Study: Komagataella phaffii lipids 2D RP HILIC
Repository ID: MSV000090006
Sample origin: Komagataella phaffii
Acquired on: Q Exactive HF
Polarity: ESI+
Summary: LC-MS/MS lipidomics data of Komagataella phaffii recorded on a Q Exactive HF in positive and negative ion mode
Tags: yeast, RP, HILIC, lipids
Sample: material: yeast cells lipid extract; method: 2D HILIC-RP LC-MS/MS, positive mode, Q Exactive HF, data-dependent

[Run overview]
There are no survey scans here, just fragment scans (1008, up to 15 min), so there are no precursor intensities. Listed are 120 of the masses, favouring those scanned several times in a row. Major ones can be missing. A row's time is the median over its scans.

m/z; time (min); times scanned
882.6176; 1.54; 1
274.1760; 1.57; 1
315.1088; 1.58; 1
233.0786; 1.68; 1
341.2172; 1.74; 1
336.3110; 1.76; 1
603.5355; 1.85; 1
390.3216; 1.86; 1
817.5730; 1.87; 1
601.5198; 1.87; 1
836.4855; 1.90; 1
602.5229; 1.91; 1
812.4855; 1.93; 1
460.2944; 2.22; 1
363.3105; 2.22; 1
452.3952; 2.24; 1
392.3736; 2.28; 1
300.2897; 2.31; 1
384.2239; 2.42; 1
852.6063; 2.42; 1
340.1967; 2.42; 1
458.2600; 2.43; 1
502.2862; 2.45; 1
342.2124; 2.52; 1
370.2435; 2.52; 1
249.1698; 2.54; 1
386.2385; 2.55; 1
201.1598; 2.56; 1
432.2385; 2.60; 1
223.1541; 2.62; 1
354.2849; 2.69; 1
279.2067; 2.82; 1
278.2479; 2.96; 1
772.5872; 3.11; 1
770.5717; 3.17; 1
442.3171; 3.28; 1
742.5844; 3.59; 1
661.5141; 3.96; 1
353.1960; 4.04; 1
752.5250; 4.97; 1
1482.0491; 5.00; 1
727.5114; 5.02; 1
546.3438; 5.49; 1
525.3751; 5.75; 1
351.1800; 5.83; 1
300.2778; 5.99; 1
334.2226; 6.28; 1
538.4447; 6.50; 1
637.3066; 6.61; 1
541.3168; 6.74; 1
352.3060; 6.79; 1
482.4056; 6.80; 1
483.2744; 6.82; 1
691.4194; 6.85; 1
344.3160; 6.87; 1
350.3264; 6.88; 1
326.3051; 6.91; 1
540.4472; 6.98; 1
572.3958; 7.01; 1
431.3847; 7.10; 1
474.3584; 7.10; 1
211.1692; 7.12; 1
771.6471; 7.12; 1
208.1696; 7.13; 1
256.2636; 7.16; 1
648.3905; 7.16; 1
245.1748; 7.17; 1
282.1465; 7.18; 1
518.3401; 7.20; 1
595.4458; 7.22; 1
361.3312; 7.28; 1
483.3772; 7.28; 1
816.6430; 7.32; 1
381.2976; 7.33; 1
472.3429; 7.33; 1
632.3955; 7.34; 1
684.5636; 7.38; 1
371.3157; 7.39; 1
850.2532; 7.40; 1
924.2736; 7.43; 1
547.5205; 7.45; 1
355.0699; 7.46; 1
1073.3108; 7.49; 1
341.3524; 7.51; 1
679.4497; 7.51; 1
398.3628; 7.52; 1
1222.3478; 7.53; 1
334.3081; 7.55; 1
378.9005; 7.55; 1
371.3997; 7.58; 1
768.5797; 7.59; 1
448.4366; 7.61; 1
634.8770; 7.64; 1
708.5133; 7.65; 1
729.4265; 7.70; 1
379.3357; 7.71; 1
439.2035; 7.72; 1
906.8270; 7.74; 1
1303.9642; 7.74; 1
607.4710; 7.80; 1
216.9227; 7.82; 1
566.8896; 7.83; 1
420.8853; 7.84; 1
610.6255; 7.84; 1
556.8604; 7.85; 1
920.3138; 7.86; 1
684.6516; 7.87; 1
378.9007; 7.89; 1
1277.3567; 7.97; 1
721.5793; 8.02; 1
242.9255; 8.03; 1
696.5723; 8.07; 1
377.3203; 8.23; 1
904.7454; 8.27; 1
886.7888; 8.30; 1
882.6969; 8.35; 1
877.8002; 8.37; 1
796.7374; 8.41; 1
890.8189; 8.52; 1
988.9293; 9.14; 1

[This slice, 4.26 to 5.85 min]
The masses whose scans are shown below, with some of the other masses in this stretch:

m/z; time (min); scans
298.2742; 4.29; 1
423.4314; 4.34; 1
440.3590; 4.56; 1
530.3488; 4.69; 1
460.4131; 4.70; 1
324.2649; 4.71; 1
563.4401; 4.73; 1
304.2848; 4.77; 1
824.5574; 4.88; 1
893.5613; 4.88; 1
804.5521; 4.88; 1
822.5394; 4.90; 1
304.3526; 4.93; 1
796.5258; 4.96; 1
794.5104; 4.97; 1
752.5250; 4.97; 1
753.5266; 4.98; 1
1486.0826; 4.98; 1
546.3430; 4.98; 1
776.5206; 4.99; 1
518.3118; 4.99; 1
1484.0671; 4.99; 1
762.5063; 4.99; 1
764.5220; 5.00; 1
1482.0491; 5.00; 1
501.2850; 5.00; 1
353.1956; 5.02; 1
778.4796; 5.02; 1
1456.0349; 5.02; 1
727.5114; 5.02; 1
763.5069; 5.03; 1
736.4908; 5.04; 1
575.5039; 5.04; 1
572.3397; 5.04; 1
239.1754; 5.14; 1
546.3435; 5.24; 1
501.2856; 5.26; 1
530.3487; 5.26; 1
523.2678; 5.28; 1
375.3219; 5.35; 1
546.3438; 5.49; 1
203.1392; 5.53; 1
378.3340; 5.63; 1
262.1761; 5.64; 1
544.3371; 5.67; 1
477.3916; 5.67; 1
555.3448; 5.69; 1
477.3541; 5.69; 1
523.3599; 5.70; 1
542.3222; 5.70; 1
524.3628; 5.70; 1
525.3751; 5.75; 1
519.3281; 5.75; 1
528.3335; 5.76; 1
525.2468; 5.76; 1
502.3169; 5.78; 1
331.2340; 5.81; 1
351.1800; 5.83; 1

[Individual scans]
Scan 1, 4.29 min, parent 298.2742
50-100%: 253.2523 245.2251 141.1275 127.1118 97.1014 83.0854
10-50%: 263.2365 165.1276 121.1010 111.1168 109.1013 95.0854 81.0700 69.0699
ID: Composition C18H36NO2+; not identified further.
Annotated peaks: 263.2365 C18H31O+ (loss of H2O + NH3); 253.2523 C17H33O+ (loss of CH3NO); 141.1275 C9H17O+; 127.1118 C8H15O+; 121.1010 C9H13+; 111.1168 C8H15+; 109.1013 C8H13+; 97.1014 C7H13+; 95.0854 C7H11+; 83.0854 C6H11+; 81.0700 C6H9+; 69.0699 C5H9+

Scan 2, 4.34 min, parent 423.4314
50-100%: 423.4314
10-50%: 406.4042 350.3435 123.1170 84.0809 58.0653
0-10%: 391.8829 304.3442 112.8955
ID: [M+H]+ of C27H54N2O; probably N-(2,2,6,6-tetramethylpiperidin-4-yl)octadecanamide, CCCCCCCCCCCCCCCCCC(=O)NC1CC(C)(C)NC(C)(C)C1 or a near isomer. Class: Fatty Acyls.
Annotated peaks: 423.4314 C27H55N2O+ (precursor); 406.4042 C27H52NO+ (loss of NH3); 350.3435 C23H44NO+ (loss of C4H11N); 123.1170 C9H15+; 84.0809 C5H10N+; 58.0653 C3H8N+

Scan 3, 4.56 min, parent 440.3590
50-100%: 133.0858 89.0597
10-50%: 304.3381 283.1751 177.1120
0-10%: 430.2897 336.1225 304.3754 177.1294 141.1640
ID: Likely formula C22H46O7 ([M+NH4]+, ion C22H50NO7+). Class: Organooxygen compounds.
Structure candidates for C22H46O7 [M+NH4]+, most likely first: CCCCCCCCC(C)OCCOCCOCCOCCOCCOCCO (in silico): 9%; CCCCCCCCCCOCCOCCOCCOCCOCCOCCO: 7%; CCCCCCC(CCC)OCCOCCOCCOCCOCCOCCO: 4%; CCCCCC(CCCC)OCCOCCOCCOCCOCCOCCO: 3%; CCCCCCCC(CC)OCCOCCOCCOCCOCCOCCO (in silico): 3%; other: 74%
Annotated peaks: 283.1751 C12H27O7+; 177.1120 C8H17O4+; 141.1640 C10H21+; 133.0858 C6H13O3+; 89.0597 C4H9O2+

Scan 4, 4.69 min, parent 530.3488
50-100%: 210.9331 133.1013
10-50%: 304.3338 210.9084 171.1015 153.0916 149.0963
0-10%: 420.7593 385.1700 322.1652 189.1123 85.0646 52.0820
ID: Likely formula C31H44O6 ([M+NH4]+, ion C31H48NO6+).
Annotated peaks: 322.1652 C17H24NO5+; 189.1123 C9H17O4+; 171.1015 C9H15O3+; 153.0916 C9H13O2+; 149.0963 C10H13O+; 133.1013 C10H13+; 85.0646 C5H9O+

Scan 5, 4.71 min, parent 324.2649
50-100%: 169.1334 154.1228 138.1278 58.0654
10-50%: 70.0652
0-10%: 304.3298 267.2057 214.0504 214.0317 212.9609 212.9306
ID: Tentative composition C18H34N3O2+.
Annotated peaks: 267.2057 C15H27N2O2+ (loss of C3H7N); 169.1334 C9H17N2O+; 154.1228 C9H16NO+; 138.1278 C9H16N+; 70.0652 C4H8N+; 58.0654 C3H8N+

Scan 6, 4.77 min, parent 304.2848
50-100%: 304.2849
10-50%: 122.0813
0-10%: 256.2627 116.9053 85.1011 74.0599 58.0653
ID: Tentatively N,N-bis(2-hydroxyethyl)tridecan-1-amine oxide, CCCCCCCCCCCCC[N+]([O-])(CCO)CCO or a related isomer (C17H37NO3, [M+H]+). Class: Organonitrogen compounds.
Annotated peaks: 304.2849 C17H38NO3+ (precursor); 256.2627 C16H34NO+ (loss of CH4O2); 122.0813 C4H12NO3+; 85.1011 C6H13+; 74.0599 C3H8NO+; 58.0653 C3H8N+

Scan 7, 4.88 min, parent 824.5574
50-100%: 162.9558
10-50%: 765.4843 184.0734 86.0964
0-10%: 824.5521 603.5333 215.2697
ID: Losses from the precursor: C3H9N to 765.4843. Low-mass fragments fit 86.0964 C5H12N+.

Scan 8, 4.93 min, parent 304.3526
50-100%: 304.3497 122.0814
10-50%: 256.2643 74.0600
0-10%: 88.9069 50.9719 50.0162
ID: Low-mass fragments fit 74.0600 C3H8NO+.

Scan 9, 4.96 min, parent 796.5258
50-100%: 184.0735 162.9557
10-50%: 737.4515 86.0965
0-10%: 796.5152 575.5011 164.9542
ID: Tentative composition C42H80KNO8P+. Class: Glycerophospholipids.
Annotated peaks: 737.4515 C39H71KO8P+ (loss of C3H9N); 575.5011 C37H67O4+; 162.9557 C2H5KO4P+; 86.0965 C5H12N+

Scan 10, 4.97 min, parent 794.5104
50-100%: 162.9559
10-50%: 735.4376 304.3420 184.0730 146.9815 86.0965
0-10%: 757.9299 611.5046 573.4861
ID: Probably PC 34:3, C42H78NO8P, as [M+K]+.
Annotated peaks: 735.4376 C39H69KO8P+ (loss of C3H9N); 573.4861 C37H65O4+; 162.9559 C2H5KO4P+; 86.0965 C5H12N+

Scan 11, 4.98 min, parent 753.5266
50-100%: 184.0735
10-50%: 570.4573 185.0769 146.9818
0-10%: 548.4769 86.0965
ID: Tentative composition C40H76NNaO8P+. Class: Glycerophospholipids. What was isolated is the M+1 isotope of that ion.

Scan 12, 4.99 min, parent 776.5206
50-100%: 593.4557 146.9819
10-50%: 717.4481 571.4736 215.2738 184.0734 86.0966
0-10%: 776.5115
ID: A weak lead: PC 34:4, C42H76NO8P, [M+Na]+.
Annotated peaks: 776.5115 C42H76NNaO8P+ (precursor); 717.4481 C39H67NaO8P+ (loss of C3H9N); 571.4736 C37H63O4+; 146.9819 C2H5NaO4P+; 86.0966 C5H12N+

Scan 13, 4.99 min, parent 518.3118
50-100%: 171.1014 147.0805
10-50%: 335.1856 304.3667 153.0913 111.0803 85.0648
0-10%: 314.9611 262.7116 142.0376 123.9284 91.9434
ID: Tentative composition C29H44NO7+. This ion alone may not settle the call.
Annotated peaks: 335.1856 C19H27O5+; 171.1014 C9H15O3+; 153.0913 C9H13O2+; 147.0805 C10H11O+; 111.0803 C7H11O+; 85.0648 C5H9O+

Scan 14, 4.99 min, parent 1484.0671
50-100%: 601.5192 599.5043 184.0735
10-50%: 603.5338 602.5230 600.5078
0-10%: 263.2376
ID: Tentative composition C82H153N2O16P2+. This ion alone may not settle the call. Much of the strong signal is not assigned to this ion.

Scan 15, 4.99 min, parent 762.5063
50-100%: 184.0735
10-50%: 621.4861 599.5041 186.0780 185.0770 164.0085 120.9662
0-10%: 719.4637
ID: Tentative composition C41H74NNaO8P+. Class: Glycerophospholipids.
Annotated peaks: 719.4637 C39H69NaO8P+ (loss of C2H5N); 164.0085 C2H8NNaO4P+

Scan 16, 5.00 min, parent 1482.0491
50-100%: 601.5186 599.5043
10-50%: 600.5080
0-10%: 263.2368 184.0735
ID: Tentative composition C80H152N2NaO16P2+. This ion alone may not settle the call. Much of the strong signal is not assigned to this ion.

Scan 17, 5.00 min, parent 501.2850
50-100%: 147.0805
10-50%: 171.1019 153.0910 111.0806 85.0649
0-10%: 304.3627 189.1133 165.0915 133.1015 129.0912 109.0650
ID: Likely formula C29H40O7 ([M+H]+, ion C29H41O7+). Class: Benzene and substituted derivatives.
Structure candidates for C29H40O7 [M+H]+, most likely first: CCCc1ccc(C2OC(C(O)CO)C3OC(c4ccc(CCCO)cc4)OC(CCC)C3O2)cc1 (in silico): 9%; CCCc1ccc(C2OC(C(O)CO)C3OC(c4ccc(CCOC)cc4)OC(CCC)C3O2)cc1: 3%; other: 88%
Annotated peaks: 189.1133 C9H17O4+; 171.1019 C9H15O3+; 165.0915 C10H13O2+; 153.0910 C9H13O2+; 147.0805 C10H11O+; 133.1015 C10H13+; 129.0912 C7H13O2+; 111.0806 C7H11O+; 109.0650 C7H9O+; 85.0649 C5H9O+

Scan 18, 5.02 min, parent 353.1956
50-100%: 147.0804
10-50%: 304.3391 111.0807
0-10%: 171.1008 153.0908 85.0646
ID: Likely formula C19H28O6 ([M+H]+, ion C19H29O6+).
Annotated peaks: 171.1008 C9H15O3+; 153.0908 C9H13O2+; 147.0804 C10H11O+; 111.0807 C7H11O+; 85.0646 C5H9O+

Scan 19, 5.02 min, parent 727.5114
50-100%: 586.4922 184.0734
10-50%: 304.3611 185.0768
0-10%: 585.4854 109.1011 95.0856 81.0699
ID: Losses from the precursor: C2H8NO4P to 586.4922. Low-mass fragments fit 95.0856 C7H11+, 81.0699 C6H9+.

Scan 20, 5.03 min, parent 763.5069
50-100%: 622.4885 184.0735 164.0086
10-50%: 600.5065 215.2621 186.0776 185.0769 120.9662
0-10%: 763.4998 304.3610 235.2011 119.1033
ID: Tentative composition C41H74NNaO8P+. What was isolated is the M+1 isotope of that ion.

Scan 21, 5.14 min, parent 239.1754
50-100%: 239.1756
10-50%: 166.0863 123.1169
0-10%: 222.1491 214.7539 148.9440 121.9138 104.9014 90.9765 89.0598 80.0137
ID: Tentatively 1-(2,2,6,6-tetramethylpiperidin-4-yl)pyrrolidine-2,5-dione, CC1(C)CC(N2C(=O)CCC2=O)CC(C)(C)N1 (C13H22N2O2, [M+H]+).
Structure candidates for C13H22N2O2 [M+H]+, most likely first: 1-(2,2,6,6-tetramethylpiperidin-4-yl)pyrrolidine-2,5-dione, CC1(C)CC(N2C(=O)CCC2=O)CC(C)(C)N1: 52%; other: 48%
Annotated peaks: 239.1756 C13H23N2O2+ (precursor); 222.1491 C13H20NO2+ (loss of NH3); 166.0863 C9H12NO2+ (loss of C4H11N); 123.1169 C9H15+; 80.0137 C4H2NO+

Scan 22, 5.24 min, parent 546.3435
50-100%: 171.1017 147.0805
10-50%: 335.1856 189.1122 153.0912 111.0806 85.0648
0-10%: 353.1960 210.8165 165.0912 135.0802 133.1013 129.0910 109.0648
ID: Tentative composition C31H48NO7+.
Annotated peaks: 353.1960 C19H29O6+; 335.1856 C19H27O5+; 189.1122 C9H17O4+; 171.1017 C9H15O3+; 165.0912 C10H13O2+; 153.0912 C9H13O2+; 147.0805 C10H11O+; 135.0802 C9H11O+; 133.1013 C10H13+; 129.0910 C7H13O2+; 111.0806 C7H11O+; 109.0648 C7H9O+; 85.0648 C5H9O+

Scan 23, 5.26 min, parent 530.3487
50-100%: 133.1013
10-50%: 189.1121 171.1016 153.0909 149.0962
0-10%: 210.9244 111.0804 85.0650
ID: Likely formula C31H44O6 ([M+NH4]+, ion C31H48NO6+). Class: Benzene and substituted derivatives.
Annotated peaks: 189.1121 C9H17O4+; 171.1016 C9H15O3+; 153.0909 C9H13O2+; 149.0962 C10H13O+; 133.1013 C10H13+; 111.0804 C7H11O+; 85.0650 C5H9O+

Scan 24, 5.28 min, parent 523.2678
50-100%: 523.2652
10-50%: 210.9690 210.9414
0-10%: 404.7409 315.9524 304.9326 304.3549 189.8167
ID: Tentative composition C29H40NaO7+. This ion alone may not settle the call.

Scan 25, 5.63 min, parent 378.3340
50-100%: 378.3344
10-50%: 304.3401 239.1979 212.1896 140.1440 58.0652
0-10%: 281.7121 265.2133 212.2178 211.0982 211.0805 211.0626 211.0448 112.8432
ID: Low-mass fragments fit 140.1440 C9H18N+, 58.0652 C3H8N+.

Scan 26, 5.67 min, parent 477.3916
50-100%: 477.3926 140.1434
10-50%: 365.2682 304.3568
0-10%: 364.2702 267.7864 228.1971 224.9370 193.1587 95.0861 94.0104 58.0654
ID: Low-mass fragments fit 140.1434 C9H18N+, 58.0654 C3H8N+.

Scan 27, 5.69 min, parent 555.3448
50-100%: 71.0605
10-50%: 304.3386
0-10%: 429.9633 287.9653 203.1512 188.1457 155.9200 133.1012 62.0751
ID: Low-mass fragments fit 133.1012 C10H13+, 71.0605 C3H7N2+.

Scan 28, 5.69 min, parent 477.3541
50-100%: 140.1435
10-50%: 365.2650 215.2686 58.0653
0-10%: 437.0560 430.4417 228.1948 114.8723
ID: Ranked ion formulas (unconfirmed): C24H49N2O7+, score 0.15. Low-mass fragments fit 140.1435 C9H18N+, 58.0653 C3H8N+.

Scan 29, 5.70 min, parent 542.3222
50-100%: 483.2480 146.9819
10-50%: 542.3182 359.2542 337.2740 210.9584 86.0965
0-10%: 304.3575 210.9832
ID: Likely formula C26H50NO7P ([M+Na]+, ion C26H50NNaO7P+). Class: Glycerophospholipids.
Annotated peaks: 542.3182 C26H50NNaO7P+ (precursor); 483.2480 C23H41NaO7P+ (loss of C3H9N); 359.2542 C21H36NaO3+; 337.2740 C21H37O3+; 146.9819 C2H5NaO4P+; 86.0965 C5H12N+

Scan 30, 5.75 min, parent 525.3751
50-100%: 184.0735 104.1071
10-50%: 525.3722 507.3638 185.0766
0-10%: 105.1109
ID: Composition C26H55NO7P+; not identified further. Class: Glycerophospholipids. What was isolated is the M+1 isotope of that ion.

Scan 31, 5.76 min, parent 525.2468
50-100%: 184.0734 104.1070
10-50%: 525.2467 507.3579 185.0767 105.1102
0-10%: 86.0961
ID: Low-mass fragments fit 104.1070 C5H14NO+, 86.0961 C5H12N+. Commonly read as 104.1070 (choline), though other structures fit.

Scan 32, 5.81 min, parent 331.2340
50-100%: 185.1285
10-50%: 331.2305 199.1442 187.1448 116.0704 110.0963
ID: Ranked ion formulas (unconfirmed): C15H31N4O4+, score 0.81. Top candidate: [M+H]+ of C15H30N4O4. If C15H31N4O4+: fragments: 199.1442 C10H19N2O2+, 187.1448 C9H19N2O2+, 185.1285 C9H17N2O2+, 116.0704 C5H10NO2+, 110.0963 C7H12N+.

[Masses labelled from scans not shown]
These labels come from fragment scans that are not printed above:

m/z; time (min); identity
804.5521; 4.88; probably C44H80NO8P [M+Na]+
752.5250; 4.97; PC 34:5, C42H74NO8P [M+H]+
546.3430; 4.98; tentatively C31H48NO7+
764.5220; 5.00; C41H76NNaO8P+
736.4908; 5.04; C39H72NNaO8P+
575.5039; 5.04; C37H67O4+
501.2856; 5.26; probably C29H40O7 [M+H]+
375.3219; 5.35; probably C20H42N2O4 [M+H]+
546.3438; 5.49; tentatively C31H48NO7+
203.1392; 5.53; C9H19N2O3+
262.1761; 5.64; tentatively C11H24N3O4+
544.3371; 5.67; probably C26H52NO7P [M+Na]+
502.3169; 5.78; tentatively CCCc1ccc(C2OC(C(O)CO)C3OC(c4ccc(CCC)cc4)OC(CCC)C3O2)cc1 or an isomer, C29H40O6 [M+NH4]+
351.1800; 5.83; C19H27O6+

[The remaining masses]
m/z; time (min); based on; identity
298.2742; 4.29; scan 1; C18H36NO2+
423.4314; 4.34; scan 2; likely N-(2,2,6,6-tetramethylpiperidin-4-yl)octadecanamide or an isomer, C27H54N2O [M+H]+, usually a lab contaminant
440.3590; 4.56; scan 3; probably C22H46O7 [M+NH4]+
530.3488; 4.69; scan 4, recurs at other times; probably C31H44O6 [M+NH4]+ (perhaps background, or a peak's tail)
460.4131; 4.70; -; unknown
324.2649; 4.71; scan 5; tentatively C18H34N3O2+
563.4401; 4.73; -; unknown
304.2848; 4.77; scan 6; tentatively N,N-bis(2-hydroxyethyl)tridecan-1-amine oxide or an isomer, C17H37NO3 [M+H]+, usually a lab contaminant
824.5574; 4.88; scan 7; unknown
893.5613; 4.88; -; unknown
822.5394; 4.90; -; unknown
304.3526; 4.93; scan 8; unknown
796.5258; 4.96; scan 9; tentatively C42H80KNO8P+
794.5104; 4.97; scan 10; likely PC 34:3, C42H78NO8P [M+K]+
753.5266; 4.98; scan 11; perhaps an isotope peak of C40H76NNaO8P+
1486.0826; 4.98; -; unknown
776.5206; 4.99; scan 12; tentatively PC 34:4, C42H76NO8P [M+Na]+
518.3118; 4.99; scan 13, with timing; probably [M+NH4]+ of the molecule that gives 501.2850 (C29H40O7)
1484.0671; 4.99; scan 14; tentatively C82H153N2O16P2+ (the spectrum may be mixed)
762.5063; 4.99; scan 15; tentatively C41H74NNaO8P+
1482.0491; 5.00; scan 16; tentatively C80H152N2NaO16P2+ (the spectrum may be mixed)
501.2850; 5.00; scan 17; probably C29H40O7 [M+H]+
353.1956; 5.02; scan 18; probably C19H28O6 [M+H]+
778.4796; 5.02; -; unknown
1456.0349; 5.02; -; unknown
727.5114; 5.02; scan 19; unknown
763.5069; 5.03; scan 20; perhaps an isotope peak of C41H74NNaO8P+
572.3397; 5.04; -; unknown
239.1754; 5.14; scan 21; tentatively 1-(2,2,6,6-tetramethylpiperidin-4-yl)pyrrolidine-2,5-dione, C13H22N2O2 [M+H]+, usually a lab contaminant
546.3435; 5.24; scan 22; tentatively C31H48NO7+
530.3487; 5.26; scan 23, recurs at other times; probably C31H44O6 [M+NH4]+ (perhaps background, or a peak's tail)
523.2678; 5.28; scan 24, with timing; probably [M+Na]+ of the molecule that gives 501.2856 (C29H40O7)
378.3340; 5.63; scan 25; unknown
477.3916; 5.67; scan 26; unknown
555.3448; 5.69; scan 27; unknown
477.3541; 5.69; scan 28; unknown
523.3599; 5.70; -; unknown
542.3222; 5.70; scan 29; probably C26H50NO7P [M+Na]+
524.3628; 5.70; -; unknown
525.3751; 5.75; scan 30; perhaps an isotope peak of C26H55NO7P+
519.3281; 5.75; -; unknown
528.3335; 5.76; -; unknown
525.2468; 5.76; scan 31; unknown
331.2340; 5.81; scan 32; unknown

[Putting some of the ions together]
- At 5.00 min, 2 masses probably come from one molecule, C29H40O7: 501.2850 [M+H]+ and 518.3118 [M+NH4]+.
- At 5.26 min, 2 masses probably come from one molecule, C29H40O7: 501.2856 [M+H]+ and 523.2678 [M+Na]+.